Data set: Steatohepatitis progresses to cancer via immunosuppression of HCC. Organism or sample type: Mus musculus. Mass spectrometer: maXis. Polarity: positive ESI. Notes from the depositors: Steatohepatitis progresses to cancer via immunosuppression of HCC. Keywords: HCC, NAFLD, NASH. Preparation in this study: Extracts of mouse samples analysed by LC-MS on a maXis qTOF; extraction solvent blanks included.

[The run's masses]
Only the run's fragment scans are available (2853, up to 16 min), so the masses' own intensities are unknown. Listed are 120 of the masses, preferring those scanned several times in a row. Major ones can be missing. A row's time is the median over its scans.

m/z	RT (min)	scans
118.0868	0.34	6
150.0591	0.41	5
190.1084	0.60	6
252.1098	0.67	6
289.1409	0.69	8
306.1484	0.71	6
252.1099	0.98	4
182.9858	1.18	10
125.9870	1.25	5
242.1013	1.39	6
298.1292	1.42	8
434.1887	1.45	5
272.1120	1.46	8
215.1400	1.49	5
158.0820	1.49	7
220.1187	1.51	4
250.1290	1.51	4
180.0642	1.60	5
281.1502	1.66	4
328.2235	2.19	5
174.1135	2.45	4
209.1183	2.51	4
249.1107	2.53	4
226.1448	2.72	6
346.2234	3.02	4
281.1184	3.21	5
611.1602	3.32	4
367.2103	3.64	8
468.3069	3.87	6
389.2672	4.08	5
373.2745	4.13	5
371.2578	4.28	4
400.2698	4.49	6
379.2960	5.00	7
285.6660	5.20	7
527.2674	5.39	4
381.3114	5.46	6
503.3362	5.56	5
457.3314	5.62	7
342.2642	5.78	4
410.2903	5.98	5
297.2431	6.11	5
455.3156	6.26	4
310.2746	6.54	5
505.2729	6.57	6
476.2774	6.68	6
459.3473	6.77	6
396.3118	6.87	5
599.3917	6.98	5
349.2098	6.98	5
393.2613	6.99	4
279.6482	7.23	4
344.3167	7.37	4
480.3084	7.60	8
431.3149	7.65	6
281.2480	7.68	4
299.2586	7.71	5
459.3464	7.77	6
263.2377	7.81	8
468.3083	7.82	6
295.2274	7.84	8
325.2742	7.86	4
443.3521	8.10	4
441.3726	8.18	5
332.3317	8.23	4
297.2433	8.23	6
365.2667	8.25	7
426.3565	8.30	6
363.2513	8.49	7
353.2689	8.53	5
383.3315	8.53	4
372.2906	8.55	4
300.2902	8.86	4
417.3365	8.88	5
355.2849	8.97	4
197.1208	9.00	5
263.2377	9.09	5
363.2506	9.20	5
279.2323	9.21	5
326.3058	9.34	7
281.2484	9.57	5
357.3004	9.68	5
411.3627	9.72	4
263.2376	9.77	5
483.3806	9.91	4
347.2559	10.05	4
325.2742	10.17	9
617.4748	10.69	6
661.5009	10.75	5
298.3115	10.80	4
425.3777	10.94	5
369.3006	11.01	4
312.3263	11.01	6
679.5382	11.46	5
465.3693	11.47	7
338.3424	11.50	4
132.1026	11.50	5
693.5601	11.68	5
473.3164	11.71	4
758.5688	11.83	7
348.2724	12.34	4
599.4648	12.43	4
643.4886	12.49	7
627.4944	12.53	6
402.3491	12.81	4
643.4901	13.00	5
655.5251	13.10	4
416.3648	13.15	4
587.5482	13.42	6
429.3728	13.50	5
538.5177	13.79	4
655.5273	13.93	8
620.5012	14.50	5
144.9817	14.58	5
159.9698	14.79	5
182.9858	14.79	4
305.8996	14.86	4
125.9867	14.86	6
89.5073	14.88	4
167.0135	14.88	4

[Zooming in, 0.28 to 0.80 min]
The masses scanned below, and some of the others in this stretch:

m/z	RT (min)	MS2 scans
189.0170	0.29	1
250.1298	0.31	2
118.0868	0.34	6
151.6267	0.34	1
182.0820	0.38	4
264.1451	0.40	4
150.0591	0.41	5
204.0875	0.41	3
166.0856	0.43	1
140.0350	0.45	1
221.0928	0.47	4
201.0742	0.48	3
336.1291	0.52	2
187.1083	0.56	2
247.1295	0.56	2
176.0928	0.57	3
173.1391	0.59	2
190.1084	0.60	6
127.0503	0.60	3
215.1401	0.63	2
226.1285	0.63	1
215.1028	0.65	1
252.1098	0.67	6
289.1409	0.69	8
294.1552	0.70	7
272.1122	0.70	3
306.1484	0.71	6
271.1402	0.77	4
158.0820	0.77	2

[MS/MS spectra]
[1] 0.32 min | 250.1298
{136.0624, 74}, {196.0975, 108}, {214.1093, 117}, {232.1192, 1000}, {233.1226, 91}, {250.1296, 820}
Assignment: Fragments: 232.1192 C10H18NO5+, 196.0975 C10H14NO3+. C10H20NO6+; most likely C10H19NO6 as [M+H]+. No structure assigned.
Ranked candidates for C10H19NO6 [M+H]+: 13% O=C(O)CCCCNCC(=O)C(O)C(O)CO (in silico); 5% O=C(O)CCCCNCC1(O)OCC(O)C1O; 82% other

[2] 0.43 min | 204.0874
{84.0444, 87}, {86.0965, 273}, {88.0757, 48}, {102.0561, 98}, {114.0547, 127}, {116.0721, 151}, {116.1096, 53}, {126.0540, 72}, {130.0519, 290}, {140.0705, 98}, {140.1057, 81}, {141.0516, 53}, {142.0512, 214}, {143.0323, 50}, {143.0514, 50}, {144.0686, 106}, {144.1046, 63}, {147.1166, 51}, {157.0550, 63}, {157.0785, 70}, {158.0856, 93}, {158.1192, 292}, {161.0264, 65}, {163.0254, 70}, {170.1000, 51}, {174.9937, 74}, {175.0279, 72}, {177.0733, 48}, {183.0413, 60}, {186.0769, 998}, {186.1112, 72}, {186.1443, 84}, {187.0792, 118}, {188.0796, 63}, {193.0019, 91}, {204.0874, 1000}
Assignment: Composition C8H14NO5+; not identified further.

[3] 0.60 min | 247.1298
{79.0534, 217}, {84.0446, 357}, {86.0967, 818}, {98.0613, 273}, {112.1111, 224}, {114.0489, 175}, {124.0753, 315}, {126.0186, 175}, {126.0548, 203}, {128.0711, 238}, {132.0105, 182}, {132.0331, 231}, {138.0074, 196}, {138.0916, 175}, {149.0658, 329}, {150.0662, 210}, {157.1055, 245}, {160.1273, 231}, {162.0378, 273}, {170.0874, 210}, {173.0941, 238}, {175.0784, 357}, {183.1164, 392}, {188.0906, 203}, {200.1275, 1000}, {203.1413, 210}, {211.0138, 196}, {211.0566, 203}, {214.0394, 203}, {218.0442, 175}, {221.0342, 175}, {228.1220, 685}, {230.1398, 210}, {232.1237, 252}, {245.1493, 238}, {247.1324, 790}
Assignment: Precursor loses CO2 to 203.1413. Ion formula probably C10H19N2O5+. This scan alone may not settle the call.

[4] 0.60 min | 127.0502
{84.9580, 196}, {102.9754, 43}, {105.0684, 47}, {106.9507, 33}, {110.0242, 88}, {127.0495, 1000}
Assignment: Precursor loses NH3 to 110.0242. C5H7N2O2+; most likely C5H6N2O2 as [M+H]+. No structure assigned.

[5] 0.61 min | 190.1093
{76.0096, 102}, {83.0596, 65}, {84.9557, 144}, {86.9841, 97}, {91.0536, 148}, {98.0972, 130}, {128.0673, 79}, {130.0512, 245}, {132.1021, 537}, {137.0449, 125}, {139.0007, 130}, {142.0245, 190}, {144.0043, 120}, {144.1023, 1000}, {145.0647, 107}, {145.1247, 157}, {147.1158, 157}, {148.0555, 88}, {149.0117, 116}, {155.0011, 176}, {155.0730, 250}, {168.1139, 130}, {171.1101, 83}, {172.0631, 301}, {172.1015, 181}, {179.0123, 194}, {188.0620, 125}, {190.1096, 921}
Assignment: Precursor loses H2O + NH3 to 155.0730. Small ions: 98.0972 C6H12N+. No confident formula. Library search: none.

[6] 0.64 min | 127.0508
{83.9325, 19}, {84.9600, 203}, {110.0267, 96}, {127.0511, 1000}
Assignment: Ion formula probably C5H7N2O2+. This scan alone may not settle the call.

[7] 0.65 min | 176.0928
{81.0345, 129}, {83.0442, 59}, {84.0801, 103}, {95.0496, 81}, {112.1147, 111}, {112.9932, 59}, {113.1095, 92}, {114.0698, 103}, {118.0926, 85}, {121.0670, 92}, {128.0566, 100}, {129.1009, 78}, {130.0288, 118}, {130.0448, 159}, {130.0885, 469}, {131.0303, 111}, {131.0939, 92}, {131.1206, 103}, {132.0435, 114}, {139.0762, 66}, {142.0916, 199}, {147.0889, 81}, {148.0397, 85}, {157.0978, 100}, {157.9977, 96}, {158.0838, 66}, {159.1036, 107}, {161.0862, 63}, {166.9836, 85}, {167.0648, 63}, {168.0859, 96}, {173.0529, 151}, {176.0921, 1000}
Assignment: Precursor loses CH2O2 to 130.0885. Ion formula probably C7H14NO4+. This scan alone may not settle the call.

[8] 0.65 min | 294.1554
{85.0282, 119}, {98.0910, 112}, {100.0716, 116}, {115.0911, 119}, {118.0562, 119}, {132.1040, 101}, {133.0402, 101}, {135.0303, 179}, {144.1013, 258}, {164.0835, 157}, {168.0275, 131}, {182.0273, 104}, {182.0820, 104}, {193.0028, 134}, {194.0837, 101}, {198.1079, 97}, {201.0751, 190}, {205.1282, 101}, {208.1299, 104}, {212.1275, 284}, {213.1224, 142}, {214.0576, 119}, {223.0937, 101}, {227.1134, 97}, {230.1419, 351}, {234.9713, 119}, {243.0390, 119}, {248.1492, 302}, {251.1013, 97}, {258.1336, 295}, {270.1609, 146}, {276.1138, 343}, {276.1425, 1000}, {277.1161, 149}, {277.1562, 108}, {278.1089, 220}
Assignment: Precursor loses 2 H2O to 258.1336, CH2O2 to 248.1492. Composition C12H24NO7+; not identified further. This scan alone may not settle the call.

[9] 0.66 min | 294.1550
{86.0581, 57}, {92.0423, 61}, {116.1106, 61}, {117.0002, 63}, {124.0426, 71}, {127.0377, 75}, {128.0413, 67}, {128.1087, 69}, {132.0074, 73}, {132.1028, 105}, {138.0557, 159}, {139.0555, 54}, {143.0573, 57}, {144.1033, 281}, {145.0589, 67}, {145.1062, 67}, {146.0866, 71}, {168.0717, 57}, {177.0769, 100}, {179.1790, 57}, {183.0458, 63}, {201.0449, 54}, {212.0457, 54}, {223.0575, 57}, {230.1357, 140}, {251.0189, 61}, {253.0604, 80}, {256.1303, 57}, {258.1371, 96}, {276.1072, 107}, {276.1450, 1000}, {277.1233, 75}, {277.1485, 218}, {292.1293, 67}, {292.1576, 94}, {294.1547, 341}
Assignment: Precursor loses H2O to 276.1450, C6H10O5 to 132.1028. Assigned product ions: 276.1450 C12H22NO6+, 138.0557 C7H8NO2+. Ion formula probably C12H24NO7+.

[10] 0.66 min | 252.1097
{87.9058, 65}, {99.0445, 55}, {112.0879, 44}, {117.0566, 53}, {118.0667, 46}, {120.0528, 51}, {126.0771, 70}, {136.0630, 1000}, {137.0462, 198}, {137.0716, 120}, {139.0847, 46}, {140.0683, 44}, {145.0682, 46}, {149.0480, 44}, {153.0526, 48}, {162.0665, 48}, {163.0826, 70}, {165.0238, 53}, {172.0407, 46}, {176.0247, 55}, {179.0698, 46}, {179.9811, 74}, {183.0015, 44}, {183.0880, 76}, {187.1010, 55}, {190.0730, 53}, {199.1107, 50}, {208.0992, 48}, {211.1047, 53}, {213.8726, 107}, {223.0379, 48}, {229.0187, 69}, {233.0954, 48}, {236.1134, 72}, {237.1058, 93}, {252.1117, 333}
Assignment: Fragment formulas: 137.0716 C7H9N2O+, 137.0462 C5H5N4O+. C10H14N5O3+; most likely C10H13N5O3 as [M+H]+. No structure assigned.
Ranked candidates for C10H13N5O3 [M+H]+: 25% cordycepin, Nc1ncnc2c1ncn2C1OC(CO)CC1O; 3% Oxetanocin A, Nc1ncnc2c1ncn2C1OC(CO)C1CO; 72% other

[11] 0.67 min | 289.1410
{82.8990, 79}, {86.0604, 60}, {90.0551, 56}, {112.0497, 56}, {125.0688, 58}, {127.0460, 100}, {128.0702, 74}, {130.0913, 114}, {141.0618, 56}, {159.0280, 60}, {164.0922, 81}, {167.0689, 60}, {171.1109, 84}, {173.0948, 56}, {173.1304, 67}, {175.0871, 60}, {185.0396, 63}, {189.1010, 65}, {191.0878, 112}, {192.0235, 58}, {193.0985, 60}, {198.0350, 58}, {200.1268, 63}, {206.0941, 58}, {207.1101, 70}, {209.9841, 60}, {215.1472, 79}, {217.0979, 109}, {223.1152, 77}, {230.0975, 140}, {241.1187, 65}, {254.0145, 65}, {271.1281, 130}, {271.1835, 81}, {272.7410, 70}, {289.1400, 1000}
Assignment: Precursor loses C8H13NO5 to 86.0604. Ion formula probably C12H21N2O6+. This scan alone may not settle the call.

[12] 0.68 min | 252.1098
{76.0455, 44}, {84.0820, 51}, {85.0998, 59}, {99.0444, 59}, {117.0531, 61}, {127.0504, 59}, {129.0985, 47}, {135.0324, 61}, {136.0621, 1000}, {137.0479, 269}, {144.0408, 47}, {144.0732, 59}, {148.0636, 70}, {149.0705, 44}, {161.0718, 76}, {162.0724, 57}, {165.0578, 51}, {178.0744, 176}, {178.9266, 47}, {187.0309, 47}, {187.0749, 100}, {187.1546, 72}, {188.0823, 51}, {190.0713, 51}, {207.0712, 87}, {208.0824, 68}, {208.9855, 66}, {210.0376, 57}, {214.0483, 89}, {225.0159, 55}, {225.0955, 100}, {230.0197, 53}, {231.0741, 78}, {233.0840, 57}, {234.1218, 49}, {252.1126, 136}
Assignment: Assigned product ions: 161.0718 C9H9N2O+, 136.0621 C5H6N5+. C10H14N5O3+; most likely C10H13N5O3 as [M+H]+. No structure assigned.
Ranked candidates for C10H13N5O3 [M+H]+: 10% cordycepin, Nc1ncnc2c1ncn2C1OC(CO)CC1O; 5% Oxetanocin A, Nc1ncnc2c1ncn2C1OC(CO)C1CO; 4% Deoxyadenosine, Nc1ncnc2c1ncn2C1CC(O)C(CO)O1; 4% [(2R,6R)-6-(6-aminopurin-9-yl)-1,4-dioxan-2-yl]methanol, Nc1ncnc2c1ncn2C1COCC(CO)O1; 77% other

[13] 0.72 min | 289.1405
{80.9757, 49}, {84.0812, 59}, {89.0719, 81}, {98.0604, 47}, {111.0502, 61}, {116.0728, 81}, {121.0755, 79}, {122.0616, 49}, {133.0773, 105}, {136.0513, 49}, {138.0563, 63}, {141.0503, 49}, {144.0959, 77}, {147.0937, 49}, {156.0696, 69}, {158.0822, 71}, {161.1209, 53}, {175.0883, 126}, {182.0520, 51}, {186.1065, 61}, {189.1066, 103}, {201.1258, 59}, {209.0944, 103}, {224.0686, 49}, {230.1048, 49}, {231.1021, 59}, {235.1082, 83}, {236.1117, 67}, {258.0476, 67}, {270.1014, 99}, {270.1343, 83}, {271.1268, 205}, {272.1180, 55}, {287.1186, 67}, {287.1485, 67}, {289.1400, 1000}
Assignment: Precursor loses 3 H2O to 235.1082. Ion formula probably C12H21N2O6+. This scan alone may not settle the call.

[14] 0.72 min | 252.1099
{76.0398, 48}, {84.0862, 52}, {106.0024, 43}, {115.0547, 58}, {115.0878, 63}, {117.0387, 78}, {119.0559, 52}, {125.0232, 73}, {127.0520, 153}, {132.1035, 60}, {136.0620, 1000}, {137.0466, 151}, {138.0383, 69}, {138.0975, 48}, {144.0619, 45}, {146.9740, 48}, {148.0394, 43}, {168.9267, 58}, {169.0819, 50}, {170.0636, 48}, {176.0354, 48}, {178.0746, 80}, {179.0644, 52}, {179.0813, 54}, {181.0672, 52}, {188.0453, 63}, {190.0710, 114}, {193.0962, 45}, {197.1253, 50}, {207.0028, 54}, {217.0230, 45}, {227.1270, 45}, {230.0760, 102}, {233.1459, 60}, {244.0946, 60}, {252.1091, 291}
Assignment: C10H14N5O3+; most likely C10H13N5O3 as [M+H]+. No structure assigned. This scan alone may not settle the call.
Ranked candidates for C10H13N5O3 [M+H]+: 9% cordycepin, Nc1ncnc2c1ncn2C1OC(CO)CC1O; 5% Deoxyadenosine, Nc1ncnc2c1ncn2C1CC(O)C(CO)O1; 5% 5'-deoxyadenosine, CC1OC(n2cnc3c(N)ncnc32)C(O)C1O; 4% Oxetanocin A, Nc1ncnc2c1ncn2C1OC(CO)C1CO; 77% other

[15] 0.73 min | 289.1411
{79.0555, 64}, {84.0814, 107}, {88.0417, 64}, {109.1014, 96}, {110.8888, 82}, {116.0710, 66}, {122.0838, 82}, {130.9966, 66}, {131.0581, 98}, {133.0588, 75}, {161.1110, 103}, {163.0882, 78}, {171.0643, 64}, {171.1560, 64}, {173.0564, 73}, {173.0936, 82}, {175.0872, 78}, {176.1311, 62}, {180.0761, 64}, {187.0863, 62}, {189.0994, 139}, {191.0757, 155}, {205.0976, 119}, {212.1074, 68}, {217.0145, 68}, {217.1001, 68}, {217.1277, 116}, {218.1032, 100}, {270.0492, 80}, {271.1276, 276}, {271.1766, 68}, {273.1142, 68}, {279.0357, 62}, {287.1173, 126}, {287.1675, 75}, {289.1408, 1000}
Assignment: Ion formula probably C12H21N2O6+. This scan alone may not settle the call.

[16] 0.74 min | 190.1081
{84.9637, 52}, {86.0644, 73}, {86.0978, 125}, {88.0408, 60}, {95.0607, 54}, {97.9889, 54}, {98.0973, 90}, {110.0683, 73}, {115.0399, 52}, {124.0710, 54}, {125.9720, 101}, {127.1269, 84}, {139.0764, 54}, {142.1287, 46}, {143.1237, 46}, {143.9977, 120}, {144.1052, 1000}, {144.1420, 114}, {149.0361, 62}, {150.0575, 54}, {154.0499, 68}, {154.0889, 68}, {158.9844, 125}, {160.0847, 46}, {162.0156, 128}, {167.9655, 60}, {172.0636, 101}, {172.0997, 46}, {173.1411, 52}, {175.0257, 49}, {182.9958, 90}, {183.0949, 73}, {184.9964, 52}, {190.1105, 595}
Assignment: Small ions: 115.0399 C5H7O3+, 98.0973 C6H12N+, 95.0607 C5H7N2+. No confident formula. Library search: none.

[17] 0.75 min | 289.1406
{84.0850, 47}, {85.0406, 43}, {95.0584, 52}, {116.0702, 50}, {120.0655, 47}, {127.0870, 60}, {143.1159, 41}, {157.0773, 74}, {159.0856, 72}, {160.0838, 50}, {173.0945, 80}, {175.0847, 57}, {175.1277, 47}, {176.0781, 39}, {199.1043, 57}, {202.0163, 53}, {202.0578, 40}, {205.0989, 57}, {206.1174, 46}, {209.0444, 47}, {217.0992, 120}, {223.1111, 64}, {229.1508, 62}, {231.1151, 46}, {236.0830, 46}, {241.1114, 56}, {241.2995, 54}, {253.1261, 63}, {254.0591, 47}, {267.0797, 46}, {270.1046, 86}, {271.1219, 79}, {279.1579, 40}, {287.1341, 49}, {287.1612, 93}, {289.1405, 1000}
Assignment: Precursor loses C6H10O5 to 127.0870. Ion formula probably C12H21N2O6+. This scan alone may not settle the call.

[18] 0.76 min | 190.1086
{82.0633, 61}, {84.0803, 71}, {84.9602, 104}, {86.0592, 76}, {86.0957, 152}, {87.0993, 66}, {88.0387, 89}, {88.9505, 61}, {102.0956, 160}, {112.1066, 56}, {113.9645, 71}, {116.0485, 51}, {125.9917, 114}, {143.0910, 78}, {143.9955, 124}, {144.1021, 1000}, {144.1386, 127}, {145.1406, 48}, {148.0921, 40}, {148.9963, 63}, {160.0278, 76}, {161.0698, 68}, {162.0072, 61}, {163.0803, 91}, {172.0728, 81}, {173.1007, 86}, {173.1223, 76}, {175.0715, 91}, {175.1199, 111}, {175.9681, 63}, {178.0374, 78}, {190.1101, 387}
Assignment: Precursor loses CH2O2 to 144.1021. Peaks explained: 144.1021 C7H14NO2+, 88.0387 C3H6NO2+, 86.0957 C5H12N+, 84.0803 C5H10N+. Ion formula probably C8H16NO4+.

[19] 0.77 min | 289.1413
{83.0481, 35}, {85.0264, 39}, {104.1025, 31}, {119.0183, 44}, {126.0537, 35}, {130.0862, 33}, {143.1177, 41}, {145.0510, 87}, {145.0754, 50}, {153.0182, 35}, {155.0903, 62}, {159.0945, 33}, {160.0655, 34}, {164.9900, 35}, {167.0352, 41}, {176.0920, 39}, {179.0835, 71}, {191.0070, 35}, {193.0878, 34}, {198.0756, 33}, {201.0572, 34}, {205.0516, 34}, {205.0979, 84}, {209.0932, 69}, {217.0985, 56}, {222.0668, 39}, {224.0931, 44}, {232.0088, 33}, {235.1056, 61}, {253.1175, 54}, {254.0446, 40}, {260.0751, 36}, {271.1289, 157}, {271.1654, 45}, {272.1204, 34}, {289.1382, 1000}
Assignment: Ion formula probably C12H21N2O6+. This scan alone may not settle the call.

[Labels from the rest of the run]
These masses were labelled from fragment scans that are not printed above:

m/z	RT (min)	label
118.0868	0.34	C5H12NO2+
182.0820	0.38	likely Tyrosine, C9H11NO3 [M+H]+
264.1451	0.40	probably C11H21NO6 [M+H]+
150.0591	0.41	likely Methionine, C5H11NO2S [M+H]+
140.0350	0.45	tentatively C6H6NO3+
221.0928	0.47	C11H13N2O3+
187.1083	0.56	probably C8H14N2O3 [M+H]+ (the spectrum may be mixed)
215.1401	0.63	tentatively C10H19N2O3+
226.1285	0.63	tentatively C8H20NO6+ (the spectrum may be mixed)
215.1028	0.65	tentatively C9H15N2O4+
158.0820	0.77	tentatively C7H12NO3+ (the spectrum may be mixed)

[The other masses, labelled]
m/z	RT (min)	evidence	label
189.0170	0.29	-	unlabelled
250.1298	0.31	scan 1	probably C10H19NO6 [M+H]+
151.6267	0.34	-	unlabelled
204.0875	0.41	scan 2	C8H14NO5+
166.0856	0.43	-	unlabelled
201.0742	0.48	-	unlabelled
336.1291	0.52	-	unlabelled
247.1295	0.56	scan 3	tentatively C10H19N2O5+
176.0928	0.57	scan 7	tentatively C7H14NO4+
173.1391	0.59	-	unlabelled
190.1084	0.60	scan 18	tentatively C8H16NO4+
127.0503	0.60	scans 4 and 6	probably C5H6N2O2 [M+H]+
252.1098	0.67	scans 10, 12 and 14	probably C10H13N5O3 [M+H]+
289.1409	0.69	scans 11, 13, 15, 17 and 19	tentatively C12H21N2O6+
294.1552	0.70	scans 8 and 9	probably C12H24NO7+
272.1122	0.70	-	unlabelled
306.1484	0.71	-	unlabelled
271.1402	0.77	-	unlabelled